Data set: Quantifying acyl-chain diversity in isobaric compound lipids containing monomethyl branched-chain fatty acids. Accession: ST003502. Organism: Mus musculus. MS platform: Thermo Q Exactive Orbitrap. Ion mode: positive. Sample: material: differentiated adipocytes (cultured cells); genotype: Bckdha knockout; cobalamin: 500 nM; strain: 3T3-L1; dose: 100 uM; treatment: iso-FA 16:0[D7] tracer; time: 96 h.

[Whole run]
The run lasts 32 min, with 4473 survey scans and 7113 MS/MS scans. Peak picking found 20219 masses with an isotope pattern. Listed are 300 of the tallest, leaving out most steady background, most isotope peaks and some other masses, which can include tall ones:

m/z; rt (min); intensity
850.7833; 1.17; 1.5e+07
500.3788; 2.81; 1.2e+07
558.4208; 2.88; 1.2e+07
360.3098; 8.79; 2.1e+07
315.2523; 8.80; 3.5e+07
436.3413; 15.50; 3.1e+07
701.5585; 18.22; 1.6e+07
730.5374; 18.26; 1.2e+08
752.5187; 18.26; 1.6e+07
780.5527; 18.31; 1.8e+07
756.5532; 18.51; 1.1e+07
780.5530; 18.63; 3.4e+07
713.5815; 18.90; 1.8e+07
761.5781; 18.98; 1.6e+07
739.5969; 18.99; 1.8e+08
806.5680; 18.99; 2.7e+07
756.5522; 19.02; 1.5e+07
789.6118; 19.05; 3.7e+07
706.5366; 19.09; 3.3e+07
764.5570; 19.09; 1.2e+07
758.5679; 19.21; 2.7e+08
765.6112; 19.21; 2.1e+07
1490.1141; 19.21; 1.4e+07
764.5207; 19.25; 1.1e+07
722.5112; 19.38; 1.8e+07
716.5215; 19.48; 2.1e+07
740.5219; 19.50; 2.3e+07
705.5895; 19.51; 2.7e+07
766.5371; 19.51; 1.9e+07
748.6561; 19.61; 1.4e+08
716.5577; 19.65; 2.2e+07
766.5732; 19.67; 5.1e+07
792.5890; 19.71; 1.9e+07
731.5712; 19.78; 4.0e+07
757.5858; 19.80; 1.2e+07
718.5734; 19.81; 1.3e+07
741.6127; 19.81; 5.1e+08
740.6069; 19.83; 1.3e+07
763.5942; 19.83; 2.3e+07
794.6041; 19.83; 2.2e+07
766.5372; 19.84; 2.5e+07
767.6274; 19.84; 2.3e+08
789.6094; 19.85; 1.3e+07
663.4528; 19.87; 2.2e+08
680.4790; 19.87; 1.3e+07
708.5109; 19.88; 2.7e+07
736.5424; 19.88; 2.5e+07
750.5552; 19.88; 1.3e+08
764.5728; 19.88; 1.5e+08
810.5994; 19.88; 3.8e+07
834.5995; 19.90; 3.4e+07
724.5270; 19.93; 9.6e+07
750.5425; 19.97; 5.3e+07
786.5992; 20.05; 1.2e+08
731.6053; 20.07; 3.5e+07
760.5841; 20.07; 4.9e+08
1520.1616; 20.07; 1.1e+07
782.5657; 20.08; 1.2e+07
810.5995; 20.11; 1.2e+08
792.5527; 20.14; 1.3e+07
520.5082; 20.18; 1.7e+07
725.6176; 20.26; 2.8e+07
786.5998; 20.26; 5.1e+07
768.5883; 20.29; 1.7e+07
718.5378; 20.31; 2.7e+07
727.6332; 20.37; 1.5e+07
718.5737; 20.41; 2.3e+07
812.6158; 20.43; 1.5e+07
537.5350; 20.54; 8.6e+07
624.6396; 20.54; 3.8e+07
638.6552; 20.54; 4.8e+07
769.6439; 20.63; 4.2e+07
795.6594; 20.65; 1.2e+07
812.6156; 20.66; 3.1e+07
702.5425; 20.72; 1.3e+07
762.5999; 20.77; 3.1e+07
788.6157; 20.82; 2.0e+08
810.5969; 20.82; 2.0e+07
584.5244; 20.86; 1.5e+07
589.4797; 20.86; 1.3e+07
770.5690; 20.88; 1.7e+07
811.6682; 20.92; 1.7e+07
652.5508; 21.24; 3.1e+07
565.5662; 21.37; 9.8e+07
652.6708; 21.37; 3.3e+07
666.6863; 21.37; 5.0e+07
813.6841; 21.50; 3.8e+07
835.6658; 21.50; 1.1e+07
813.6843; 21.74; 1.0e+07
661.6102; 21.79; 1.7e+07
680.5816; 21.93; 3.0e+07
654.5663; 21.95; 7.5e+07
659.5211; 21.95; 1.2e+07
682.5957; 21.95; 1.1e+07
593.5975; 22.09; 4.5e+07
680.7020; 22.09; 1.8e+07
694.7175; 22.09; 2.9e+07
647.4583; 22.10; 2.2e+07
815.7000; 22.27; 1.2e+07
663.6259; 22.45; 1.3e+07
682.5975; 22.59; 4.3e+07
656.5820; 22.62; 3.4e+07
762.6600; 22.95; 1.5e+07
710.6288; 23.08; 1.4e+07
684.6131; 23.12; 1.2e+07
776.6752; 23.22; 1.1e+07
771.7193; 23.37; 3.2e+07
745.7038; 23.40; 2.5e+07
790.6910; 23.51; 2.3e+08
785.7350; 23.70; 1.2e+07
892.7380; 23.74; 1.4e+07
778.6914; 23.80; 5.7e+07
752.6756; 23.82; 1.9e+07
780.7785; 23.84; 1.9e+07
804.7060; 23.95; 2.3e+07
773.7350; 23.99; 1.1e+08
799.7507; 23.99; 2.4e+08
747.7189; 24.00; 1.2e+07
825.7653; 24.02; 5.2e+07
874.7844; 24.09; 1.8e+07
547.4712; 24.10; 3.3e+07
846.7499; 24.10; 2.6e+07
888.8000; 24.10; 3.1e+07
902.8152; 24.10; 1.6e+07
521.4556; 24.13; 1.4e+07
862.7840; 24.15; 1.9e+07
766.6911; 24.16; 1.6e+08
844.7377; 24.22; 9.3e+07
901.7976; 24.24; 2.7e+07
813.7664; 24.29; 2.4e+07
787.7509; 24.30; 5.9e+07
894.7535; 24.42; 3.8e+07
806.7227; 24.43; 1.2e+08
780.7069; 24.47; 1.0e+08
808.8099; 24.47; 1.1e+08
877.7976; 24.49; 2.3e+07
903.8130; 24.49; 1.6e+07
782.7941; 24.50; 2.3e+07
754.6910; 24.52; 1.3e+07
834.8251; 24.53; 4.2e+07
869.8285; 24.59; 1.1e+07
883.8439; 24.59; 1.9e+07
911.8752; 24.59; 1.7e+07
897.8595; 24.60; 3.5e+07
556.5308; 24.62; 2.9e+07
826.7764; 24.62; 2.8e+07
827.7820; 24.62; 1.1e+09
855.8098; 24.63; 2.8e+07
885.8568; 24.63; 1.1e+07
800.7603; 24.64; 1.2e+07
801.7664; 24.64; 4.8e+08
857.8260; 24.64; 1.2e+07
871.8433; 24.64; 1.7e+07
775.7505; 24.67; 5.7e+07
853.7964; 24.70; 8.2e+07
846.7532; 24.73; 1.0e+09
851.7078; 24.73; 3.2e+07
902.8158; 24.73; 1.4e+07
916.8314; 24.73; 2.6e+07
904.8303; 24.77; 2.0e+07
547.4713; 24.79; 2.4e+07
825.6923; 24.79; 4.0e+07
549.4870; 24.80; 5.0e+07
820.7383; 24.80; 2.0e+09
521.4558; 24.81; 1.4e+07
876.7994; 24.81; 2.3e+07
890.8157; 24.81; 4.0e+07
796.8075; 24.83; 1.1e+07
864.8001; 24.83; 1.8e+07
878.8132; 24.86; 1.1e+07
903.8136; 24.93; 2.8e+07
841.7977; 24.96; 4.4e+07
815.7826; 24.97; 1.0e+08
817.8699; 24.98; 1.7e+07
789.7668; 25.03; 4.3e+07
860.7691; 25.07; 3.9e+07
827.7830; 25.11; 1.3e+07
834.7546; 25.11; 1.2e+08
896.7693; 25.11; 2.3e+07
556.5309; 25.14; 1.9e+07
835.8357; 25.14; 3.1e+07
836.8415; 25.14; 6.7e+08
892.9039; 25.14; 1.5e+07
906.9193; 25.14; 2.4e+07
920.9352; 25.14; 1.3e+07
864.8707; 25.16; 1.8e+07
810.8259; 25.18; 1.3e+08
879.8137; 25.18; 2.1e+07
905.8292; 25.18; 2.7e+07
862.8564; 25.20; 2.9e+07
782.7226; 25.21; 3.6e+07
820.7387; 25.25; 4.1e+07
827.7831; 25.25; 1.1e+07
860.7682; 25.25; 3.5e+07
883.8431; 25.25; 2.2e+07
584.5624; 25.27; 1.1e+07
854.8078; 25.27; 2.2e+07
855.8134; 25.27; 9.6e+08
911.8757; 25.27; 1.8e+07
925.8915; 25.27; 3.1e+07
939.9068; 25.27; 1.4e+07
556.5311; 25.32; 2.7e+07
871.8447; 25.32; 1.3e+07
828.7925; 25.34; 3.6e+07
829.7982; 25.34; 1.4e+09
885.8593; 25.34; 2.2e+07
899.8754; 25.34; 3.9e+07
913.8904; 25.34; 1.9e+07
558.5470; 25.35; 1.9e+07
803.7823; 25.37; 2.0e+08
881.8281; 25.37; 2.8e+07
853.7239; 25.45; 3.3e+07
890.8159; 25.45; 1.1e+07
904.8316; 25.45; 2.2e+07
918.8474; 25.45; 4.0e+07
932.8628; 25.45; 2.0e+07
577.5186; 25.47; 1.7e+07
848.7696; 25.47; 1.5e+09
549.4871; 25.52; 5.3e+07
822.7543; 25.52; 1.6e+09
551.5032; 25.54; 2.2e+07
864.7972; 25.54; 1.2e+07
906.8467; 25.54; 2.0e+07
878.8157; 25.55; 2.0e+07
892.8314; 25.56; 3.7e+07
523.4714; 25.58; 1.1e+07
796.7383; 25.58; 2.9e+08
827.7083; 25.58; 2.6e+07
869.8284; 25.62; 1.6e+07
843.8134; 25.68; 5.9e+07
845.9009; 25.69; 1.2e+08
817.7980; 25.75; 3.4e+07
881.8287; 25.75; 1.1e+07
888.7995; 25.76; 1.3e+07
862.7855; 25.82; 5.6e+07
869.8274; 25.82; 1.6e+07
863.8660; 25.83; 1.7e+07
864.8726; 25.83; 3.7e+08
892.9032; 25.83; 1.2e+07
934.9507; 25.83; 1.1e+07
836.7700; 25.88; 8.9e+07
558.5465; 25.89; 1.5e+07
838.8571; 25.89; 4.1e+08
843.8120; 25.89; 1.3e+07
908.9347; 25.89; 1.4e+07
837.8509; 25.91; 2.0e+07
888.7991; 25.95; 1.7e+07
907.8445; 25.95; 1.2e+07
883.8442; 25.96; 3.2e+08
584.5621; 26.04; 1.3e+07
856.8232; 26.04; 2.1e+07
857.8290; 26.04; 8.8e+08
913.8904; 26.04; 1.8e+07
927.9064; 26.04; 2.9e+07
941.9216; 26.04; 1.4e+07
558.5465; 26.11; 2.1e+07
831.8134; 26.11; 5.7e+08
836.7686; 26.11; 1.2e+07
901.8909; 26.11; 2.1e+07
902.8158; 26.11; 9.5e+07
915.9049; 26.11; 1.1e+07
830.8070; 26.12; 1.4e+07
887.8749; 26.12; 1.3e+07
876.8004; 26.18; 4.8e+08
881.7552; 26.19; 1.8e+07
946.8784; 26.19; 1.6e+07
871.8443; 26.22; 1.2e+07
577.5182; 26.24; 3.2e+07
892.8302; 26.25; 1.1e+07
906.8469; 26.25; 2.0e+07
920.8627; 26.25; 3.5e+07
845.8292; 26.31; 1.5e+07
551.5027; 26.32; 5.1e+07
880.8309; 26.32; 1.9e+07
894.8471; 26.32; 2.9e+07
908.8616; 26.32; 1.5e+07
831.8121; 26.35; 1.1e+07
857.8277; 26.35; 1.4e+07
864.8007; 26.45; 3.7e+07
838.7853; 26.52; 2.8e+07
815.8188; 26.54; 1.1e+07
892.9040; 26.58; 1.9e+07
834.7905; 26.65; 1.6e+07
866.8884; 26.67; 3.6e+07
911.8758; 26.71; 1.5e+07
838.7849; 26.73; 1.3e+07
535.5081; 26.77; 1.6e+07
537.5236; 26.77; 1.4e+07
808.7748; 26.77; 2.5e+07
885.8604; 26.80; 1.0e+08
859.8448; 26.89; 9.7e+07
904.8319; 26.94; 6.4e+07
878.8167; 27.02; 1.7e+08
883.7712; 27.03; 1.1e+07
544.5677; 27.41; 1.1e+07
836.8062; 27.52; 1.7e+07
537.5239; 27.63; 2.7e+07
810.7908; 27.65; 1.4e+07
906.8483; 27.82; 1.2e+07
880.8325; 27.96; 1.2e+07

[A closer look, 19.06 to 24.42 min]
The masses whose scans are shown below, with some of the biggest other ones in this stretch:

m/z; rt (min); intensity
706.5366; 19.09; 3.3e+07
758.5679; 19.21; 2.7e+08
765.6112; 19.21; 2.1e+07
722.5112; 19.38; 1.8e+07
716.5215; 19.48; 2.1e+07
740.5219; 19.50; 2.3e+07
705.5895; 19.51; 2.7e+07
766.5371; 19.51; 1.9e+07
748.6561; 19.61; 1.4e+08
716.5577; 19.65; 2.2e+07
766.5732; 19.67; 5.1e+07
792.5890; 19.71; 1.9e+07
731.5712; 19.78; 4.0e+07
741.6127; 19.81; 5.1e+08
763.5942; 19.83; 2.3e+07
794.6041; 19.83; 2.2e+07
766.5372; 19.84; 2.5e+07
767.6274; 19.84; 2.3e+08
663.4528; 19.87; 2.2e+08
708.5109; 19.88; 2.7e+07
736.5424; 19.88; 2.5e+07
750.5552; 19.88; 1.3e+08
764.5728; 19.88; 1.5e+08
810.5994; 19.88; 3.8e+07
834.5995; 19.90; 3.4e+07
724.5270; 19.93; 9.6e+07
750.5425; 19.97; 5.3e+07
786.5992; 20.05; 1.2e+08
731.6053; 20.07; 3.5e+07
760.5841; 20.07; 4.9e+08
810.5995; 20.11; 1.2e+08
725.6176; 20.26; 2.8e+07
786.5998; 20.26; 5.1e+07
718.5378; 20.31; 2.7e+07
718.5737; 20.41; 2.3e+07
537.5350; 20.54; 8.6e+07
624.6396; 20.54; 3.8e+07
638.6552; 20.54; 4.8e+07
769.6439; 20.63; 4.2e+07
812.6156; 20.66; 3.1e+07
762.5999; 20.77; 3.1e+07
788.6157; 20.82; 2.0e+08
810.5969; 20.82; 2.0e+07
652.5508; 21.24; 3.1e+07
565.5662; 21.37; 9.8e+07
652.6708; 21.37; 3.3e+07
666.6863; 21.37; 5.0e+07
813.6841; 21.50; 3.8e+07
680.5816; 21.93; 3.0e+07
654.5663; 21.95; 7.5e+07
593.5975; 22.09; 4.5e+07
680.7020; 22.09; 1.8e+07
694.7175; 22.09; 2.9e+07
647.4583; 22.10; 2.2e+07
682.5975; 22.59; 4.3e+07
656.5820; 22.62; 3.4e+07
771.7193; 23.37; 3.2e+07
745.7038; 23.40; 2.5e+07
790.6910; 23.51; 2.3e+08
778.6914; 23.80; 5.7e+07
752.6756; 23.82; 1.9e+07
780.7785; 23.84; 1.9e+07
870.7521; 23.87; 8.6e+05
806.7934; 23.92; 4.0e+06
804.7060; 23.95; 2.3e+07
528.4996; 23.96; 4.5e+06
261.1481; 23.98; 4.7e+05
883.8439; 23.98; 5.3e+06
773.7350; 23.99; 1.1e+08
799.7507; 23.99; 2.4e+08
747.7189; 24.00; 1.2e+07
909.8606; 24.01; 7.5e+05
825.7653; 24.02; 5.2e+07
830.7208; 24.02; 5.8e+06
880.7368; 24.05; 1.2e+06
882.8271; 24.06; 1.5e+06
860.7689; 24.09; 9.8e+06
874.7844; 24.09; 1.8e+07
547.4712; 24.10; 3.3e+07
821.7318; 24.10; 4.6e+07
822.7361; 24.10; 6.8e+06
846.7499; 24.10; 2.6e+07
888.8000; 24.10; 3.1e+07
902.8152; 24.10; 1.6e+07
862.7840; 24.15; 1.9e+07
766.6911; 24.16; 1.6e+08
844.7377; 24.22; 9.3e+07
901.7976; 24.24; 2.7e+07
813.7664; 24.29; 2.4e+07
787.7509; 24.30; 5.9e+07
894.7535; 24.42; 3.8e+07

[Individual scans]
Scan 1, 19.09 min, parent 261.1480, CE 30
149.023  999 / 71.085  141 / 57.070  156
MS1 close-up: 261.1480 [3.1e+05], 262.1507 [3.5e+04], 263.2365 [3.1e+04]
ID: Ion formula C16H21O3+; adduct and structure open. Class: Benzene and substituted derivatives.

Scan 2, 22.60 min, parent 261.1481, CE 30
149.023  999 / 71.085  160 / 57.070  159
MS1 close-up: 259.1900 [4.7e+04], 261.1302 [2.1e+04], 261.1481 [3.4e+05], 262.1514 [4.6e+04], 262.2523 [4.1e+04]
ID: Ion formula C16H21O3+; adduct and structure open. Class: Benzene and substituted derivatives.

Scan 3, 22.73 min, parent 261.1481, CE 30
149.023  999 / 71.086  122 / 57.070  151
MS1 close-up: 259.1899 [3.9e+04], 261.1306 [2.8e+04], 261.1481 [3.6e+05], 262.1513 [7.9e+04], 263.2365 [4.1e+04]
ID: Assigned product ions: 149.023 C8H5O3+, 57.070 C4H9+. Ion formula C16H21O3+; adduct and structure open. Class: Benzene and substituted derivatives.

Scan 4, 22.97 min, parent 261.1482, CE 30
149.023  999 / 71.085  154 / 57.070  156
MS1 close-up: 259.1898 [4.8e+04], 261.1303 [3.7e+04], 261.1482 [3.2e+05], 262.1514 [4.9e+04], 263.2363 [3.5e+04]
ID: Peaks explained: 149.023 C8H5O3+, 57.070 C4H9+. Ion formula C16H21O3+; adduct and structure open. Class: Benzene and substituted derivatives.

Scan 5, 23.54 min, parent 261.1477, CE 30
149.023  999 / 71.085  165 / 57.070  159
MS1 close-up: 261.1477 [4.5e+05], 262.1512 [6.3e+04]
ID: Ion formula C16H21O3+; adduct and structure open. Class: Benzene and substituted derivatives.

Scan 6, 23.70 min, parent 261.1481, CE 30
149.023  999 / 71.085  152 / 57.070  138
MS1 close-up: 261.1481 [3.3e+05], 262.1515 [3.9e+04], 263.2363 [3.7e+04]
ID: Fragment formulas: 149.023 C8H5O3+, 71.085 C5H11+. Ion formula C16H21O3+; adduct and structure open. Class: Benzene and substituted derivatives.

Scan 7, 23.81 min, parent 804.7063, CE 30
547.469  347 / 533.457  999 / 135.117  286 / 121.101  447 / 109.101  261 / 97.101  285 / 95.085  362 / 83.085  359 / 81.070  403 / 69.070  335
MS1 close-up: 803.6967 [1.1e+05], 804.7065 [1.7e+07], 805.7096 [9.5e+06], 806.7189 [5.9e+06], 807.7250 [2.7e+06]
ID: Peaks explained: 547.469 C35H63O4+, 533.457 C34H61O4+, 121.101 C9H13+, 95.085 C7H11+, 83.085 C6H11+, 81.070 C6H9+. Level 3: TG 47:3 | C50H90O6 | [M+NH4]+.

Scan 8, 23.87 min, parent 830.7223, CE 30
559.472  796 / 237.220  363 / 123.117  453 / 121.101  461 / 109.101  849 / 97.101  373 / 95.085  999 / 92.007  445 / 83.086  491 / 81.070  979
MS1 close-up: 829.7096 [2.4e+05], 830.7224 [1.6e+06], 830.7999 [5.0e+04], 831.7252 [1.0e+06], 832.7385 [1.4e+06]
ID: Ion formula C52H96NO6+; adduct and structure open. Class: Glycerolipids.

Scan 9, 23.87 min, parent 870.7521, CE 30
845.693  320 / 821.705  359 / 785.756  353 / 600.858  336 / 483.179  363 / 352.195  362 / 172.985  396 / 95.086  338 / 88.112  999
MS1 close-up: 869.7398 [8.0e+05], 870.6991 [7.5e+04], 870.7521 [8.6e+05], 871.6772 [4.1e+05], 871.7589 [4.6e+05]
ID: Ion formula probably C55H100NO6+.

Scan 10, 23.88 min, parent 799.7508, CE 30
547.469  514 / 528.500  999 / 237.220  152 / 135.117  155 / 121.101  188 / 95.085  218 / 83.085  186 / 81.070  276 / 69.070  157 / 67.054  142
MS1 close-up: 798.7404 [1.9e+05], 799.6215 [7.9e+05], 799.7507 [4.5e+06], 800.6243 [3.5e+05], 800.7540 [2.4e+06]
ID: Fragments with one fitting formula: 121.101 C9H13+, 95.085 C7H11+, 83.085 C6H11+, 81.070 C6H9+, 69.070 C5H9+.

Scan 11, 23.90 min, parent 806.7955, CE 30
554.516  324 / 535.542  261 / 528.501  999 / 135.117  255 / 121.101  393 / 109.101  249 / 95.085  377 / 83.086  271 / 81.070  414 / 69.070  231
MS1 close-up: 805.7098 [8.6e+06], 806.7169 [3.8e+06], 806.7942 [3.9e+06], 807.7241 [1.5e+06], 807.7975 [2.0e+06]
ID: Fragments with one fitting formula: 135.117 C10H15+, 121.101 C9H13+, 95.085 C7H11+, 83.086 C6H11+, 81.070 C6H9+.

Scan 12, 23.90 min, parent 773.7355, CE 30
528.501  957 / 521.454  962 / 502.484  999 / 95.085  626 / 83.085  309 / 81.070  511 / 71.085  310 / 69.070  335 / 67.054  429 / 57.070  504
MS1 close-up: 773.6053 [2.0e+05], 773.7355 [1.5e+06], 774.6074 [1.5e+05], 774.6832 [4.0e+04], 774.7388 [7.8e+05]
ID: Fragments with one fitting formula: 95.085 C7H11+, 81.070 C6H9+, 69.070 C5H9+, 67.054 C5H7+, 57.070 C4H9+.

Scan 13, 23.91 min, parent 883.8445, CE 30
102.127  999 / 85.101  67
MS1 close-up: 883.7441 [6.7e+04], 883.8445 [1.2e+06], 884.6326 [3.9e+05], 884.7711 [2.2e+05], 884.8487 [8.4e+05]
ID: Fragments with one fitting formula: 102.127 C6H16N+, 85.101 C6H13+.

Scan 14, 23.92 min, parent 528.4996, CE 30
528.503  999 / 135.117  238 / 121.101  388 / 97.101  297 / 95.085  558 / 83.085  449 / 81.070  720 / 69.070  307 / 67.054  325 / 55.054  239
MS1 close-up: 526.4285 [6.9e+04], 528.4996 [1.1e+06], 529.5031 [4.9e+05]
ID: Fragments with one fitting formula: 121.101 C9H13+, 95.085 C7H11+, 83.085 C6H11+, 81.070 C6H9+, 67.054 C5H7+. Tentative formulas, best first: C32H66NO4+ 0.43.

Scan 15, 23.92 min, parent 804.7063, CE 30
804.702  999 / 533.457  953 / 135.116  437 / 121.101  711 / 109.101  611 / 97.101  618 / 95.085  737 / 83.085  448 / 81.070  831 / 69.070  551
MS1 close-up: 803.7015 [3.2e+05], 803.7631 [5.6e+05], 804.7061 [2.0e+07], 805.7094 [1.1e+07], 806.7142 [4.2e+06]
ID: [M+NH4]+ of TG 47:3, C50H90O6 (rule-based lipid annotation).

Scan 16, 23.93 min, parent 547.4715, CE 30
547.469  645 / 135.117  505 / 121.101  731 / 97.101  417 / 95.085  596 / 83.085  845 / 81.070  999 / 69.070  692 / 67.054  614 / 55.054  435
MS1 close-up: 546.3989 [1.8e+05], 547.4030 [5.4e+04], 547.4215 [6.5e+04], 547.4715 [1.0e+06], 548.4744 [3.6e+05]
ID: Assigned product ions: 83.085 C6H11+, 81.070 C6H9+. Ion C35H63O4+, likely [M+H-H2O]+ of C35H64O5; structure open. Class: Glycerolipids.

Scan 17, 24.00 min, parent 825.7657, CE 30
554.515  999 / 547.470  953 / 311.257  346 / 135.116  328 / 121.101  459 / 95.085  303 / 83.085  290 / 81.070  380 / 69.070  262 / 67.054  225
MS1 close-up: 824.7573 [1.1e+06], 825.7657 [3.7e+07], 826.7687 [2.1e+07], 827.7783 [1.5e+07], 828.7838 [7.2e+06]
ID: Fragments with one fitting formula: 135.116 C10H15+, 121.101 C9H13+, 95.085 C7H11+, 83.085 C6H11+, 81.070 C6H9+.

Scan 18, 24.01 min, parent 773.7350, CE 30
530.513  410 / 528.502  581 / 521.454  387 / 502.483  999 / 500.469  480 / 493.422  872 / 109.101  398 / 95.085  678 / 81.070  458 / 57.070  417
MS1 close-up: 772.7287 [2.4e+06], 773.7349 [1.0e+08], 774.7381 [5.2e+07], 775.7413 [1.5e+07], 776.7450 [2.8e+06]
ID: Fragments with one fitting formula: 109.101 C8H13+, 95.085 C7H11+, 81.070 C6H9+, 57.070 C4H9+.

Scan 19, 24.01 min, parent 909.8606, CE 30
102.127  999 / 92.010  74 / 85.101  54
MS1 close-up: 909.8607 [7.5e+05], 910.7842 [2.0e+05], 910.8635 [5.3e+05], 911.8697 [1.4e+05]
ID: Fragments with one fitting formula: 102.127 C6H16N+, 85.101 C6H13+.

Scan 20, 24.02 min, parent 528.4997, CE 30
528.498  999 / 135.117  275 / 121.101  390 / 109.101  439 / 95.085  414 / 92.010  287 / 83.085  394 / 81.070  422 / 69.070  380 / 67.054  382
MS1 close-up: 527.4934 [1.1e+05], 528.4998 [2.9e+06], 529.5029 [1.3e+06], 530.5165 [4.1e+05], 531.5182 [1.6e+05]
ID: Fragments with one fitting formula: 121.101 C9H13+, 109.101 C8H13+, 95.085 C7H11+, 83.085 C6H11+, 81.070 C6H9+. Tentative formulas, best first: C32H66NO4+ 0.41.

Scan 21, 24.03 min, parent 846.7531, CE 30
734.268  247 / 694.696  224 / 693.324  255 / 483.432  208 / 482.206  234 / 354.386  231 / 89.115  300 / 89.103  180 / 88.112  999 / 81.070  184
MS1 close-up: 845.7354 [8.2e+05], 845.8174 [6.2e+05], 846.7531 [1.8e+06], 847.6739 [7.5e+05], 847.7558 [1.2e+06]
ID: Ion formula probably C53H100NO6+.

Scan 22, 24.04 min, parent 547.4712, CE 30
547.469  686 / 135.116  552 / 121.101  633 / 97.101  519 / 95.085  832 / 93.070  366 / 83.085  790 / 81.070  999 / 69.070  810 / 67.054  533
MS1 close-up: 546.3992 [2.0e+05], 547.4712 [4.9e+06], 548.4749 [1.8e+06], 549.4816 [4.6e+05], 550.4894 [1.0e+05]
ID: Ion formula C35H63O4+; adduct and structure open. Class: Glycerolipids.

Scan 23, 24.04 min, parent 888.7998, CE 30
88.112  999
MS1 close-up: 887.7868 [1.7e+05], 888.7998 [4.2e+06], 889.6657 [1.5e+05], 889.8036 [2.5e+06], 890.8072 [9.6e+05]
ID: Ion formula probably C56H106NO6+.

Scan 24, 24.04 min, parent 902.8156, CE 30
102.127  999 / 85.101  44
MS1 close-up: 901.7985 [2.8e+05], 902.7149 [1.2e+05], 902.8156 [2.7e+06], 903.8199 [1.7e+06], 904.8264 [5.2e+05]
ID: Ion formula C57H108NO6+; adduct and structure open. Class: Glycerolipids.

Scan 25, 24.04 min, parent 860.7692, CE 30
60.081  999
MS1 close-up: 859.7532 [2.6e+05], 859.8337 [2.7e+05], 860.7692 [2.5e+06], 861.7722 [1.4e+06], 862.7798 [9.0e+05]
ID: Ion formula probably C54H102NO6+.

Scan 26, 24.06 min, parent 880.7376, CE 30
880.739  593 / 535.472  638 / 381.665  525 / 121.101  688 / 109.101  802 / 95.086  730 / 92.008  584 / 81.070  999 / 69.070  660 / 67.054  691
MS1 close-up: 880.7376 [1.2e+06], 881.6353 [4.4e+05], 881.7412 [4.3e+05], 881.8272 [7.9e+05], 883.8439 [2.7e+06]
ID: Ion formula probably C56H98NO6+.

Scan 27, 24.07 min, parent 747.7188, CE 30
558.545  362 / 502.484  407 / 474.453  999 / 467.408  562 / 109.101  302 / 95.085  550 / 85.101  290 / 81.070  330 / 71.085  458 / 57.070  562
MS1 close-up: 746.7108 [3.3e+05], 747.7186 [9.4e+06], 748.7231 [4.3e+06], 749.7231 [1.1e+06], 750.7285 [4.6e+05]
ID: Fragments with one fitting formula: 109.101 C8H13+, 95.085 C7H11+, 81.070 C6H9+, 71.085 C5H11+, 57.070 C4H9+.

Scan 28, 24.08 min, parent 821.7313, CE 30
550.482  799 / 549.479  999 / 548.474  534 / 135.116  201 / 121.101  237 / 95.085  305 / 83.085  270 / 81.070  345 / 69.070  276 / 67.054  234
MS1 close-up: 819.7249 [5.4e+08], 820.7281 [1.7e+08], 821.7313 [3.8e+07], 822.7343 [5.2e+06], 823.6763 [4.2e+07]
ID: Ion formula C50H97N2O6+; adduct and structure open. This ion alone may not settle the call.

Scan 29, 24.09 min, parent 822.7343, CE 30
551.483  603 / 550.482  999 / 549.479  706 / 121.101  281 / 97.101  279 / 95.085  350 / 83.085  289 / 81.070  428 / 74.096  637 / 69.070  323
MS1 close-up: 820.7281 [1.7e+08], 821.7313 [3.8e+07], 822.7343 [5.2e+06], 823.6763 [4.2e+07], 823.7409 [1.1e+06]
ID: Fragments with one fitting formula: 95.085 C7H11+, 83.085 C6H11+, 81.070 C6H9+, 74.096 C4H12N+, 69.070 C5H9+.

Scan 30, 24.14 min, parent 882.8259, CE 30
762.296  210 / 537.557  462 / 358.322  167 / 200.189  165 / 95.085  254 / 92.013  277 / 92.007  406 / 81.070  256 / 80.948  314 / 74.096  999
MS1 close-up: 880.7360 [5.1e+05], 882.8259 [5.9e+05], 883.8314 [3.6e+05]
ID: Fragments with one fitting formula: 95.085 C7H11+, 81.070 C6H9+, 74.096 C4H12N+.

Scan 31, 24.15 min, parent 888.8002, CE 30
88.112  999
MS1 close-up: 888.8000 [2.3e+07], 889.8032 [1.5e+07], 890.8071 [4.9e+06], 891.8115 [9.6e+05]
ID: Ion formula probably C56H106NO6+. A better scan would help confirm this.

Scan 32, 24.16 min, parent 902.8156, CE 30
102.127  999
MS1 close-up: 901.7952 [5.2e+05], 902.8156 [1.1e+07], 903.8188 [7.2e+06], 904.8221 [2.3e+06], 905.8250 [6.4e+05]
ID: Ion formula C57H108NO6+; adduct and structure open.

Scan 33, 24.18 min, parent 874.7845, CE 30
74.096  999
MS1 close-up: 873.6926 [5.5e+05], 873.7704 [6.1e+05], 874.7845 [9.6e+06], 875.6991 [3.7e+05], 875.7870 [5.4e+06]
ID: Ion formula probably C55H104NO6+. A better scan would help confirm this.

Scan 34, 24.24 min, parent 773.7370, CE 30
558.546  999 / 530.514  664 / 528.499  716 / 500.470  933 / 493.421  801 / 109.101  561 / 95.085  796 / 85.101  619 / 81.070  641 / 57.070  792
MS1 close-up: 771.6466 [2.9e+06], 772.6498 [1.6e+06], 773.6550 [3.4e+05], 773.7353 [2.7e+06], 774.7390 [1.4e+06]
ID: Fragments with one fitting formula: 109.101 C8H13+, 95.085 C7H11+, 85.101 C6H13+, 81.070 C6H9+, 57.070 C4H9+.

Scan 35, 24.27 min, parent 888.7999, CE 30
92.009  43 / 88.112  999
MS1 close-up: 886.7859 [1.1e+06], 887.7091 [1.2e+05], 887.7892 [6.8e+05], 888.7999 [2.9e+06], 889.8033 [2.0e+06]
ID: Ion formula probably C56H106NO6+.

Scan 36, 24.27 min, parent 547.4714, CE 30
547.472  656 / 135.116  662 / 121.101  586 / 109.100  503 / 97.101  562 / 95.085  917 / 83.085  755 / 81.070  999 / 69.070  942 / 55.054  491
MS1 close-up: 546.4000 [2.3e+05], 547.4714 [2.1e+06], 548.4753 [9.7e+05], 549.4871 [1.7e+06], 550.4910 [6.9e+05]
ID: Ion formula C35H63O4+; adduct and structure open. Class: Glycerolipids.

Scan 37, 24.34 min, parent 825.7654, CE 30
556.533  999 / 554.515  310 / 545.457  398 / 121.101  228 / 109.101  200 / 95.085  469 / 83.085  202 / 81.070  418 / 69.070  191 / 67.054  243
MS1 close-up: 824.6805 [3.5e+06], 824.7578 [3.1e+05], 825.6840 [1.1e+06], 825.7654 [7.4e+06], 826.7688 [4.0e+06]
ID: Fragments with one fitting formula: 121.101 C9H13+, 95.085 C7H11+, 83.085 C6H11+, 81.070 C6H9+, 67.054 C5H7+.

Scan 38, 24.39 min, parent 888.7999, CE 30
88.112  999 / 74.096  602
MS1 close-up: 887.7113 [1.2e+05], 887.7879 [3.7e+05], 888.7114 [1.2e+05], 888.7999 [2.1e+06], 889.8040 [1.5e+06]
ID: Ion formula probably C56H106NO6+.

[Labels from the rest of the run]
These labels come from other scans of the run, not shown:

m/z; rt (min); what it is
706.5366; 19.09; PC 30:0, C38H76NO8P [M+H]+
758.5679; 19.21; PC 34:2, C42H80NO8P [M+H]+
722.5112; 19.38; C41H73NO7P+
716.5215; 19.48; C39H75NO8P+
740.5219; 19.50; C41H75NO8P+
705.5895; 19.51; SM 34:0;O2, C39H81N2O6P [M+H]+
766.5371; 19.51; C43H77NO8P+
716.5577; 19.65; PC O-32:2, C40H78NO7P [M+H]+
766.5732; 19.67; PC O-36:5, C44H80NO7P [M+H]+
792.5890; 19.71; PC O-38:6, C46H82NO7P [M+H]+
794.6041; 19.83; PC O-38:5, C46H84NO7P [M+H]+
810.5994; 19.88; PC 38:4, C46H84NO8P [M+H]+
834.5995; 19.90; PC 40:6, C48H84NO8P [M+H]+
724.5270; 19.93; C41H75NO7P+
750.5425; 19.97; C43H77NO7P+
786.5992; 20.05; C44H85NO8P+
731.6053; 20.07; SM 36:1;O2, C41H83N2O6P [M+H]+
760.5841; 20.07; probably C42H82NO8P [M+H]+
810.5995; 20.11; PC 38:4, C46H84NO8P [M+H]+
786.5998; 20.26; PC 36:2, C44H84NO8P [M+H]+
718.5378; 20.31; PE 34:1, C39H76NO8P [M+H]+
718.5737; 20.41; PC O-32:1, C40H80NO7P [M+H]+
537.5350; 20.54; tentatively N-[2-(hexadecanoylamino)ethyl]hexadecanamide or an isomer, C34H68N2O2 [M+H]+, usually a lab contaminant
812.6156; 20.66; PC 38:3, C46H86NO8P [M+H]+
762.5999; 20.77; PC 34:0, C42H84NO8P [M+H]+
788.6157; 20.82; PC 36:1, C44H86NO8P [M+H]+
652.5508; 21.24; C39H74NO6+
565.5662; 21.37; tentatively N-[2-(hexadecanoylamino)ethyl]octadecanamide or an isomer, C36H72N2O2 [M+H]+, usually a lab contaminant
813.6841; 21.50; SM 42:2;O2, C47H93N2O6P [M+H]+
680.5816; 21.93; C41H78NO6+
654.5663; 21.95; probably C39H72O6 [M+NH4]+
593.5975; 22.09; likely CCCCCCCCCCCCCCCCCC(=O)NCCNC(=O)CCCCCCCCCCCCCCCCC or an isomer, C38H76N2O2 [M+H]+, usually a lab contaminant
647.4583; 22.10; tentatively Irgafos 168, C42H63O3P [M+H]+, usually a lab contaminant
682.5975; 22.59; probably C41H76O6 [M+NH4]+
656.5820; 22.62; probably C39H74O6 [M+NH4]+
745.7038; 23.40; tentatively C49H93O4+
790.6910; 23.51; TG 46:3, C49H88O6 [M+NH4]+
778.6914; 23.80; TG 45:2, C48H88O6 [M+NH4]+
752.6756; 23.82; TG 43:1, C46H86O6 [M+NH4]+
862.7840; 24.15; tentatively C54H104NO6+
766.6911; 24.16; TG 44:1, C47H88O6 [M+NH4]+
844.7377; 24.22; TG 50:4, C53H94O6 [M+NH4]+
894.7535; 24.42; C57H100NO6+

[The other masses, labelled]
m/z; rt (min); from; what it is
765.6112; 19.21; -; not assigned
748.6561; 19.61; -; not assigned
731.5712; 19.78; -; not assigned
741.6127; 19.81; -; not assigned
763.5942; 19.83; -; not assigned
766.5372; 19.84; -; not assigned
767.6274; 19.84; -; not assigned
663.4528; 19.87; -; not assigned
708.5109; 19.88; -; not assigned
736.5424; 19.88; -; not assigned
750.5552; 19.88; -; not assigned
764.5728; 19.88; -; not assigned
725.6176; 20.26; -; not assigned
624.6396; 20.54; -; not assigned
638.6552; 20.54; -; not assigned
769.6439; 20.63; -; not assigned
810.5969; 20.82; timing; probably [M+Na]+ of the molecule that gives 788.6157 (PC 36:1)
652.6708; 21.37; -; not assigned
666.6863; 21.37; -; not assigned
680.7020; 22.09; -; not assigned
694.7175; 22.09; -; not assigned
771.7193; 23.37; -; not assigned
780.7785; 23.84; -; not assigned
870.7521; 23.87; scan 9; tentatively C55H100NO6+
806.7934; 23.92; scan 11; not assigned
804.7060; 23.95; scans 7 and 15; TG 47:3, C50H90O6 [M+NH4]+
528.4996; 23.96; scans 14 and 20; not assigned
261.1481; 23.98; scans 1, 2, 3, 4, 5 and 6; C16H21O3+
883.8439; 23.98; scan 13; not assigned
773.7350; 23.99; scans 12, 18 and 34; not assigned
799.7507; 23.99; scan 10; not assigned
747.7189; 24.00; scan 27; not assigned
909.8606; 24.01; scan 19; not assigned
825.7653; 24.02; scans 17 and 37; not assigned
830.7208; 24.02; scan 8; C52H96NO6+
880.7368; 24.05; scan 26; tentatively C56H98NO6+
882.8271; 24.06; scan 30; not assigned
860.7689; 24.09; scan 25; tentatively C54H102NO6+
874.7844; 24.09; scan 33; tentatively C55H104NO6+
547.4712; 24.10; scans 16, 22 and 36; probably C35H64O5 [M+H-H2O]+
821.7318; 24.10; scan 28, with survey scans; probably an isotope peak of 818.7223, and not the ion that its scan alone suggests
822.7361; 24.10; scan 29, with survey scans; probably an isotope peak of 818.7223
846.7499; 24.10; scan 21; tentatively C53H100NO6+
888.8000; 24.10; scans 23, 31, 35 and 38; tentatively C56H106NO6+
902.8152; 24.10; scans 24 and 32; C57H108NO6+
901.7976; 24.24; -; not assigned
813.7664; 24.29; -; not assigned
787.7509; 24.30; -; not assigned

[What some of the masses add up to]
- At 20.82 min, 2 masses probably come from one molecule, PC 36:1 (C44H86NO8P): 788.6157 [M+H]+ and 810.5969 [M+Na]+.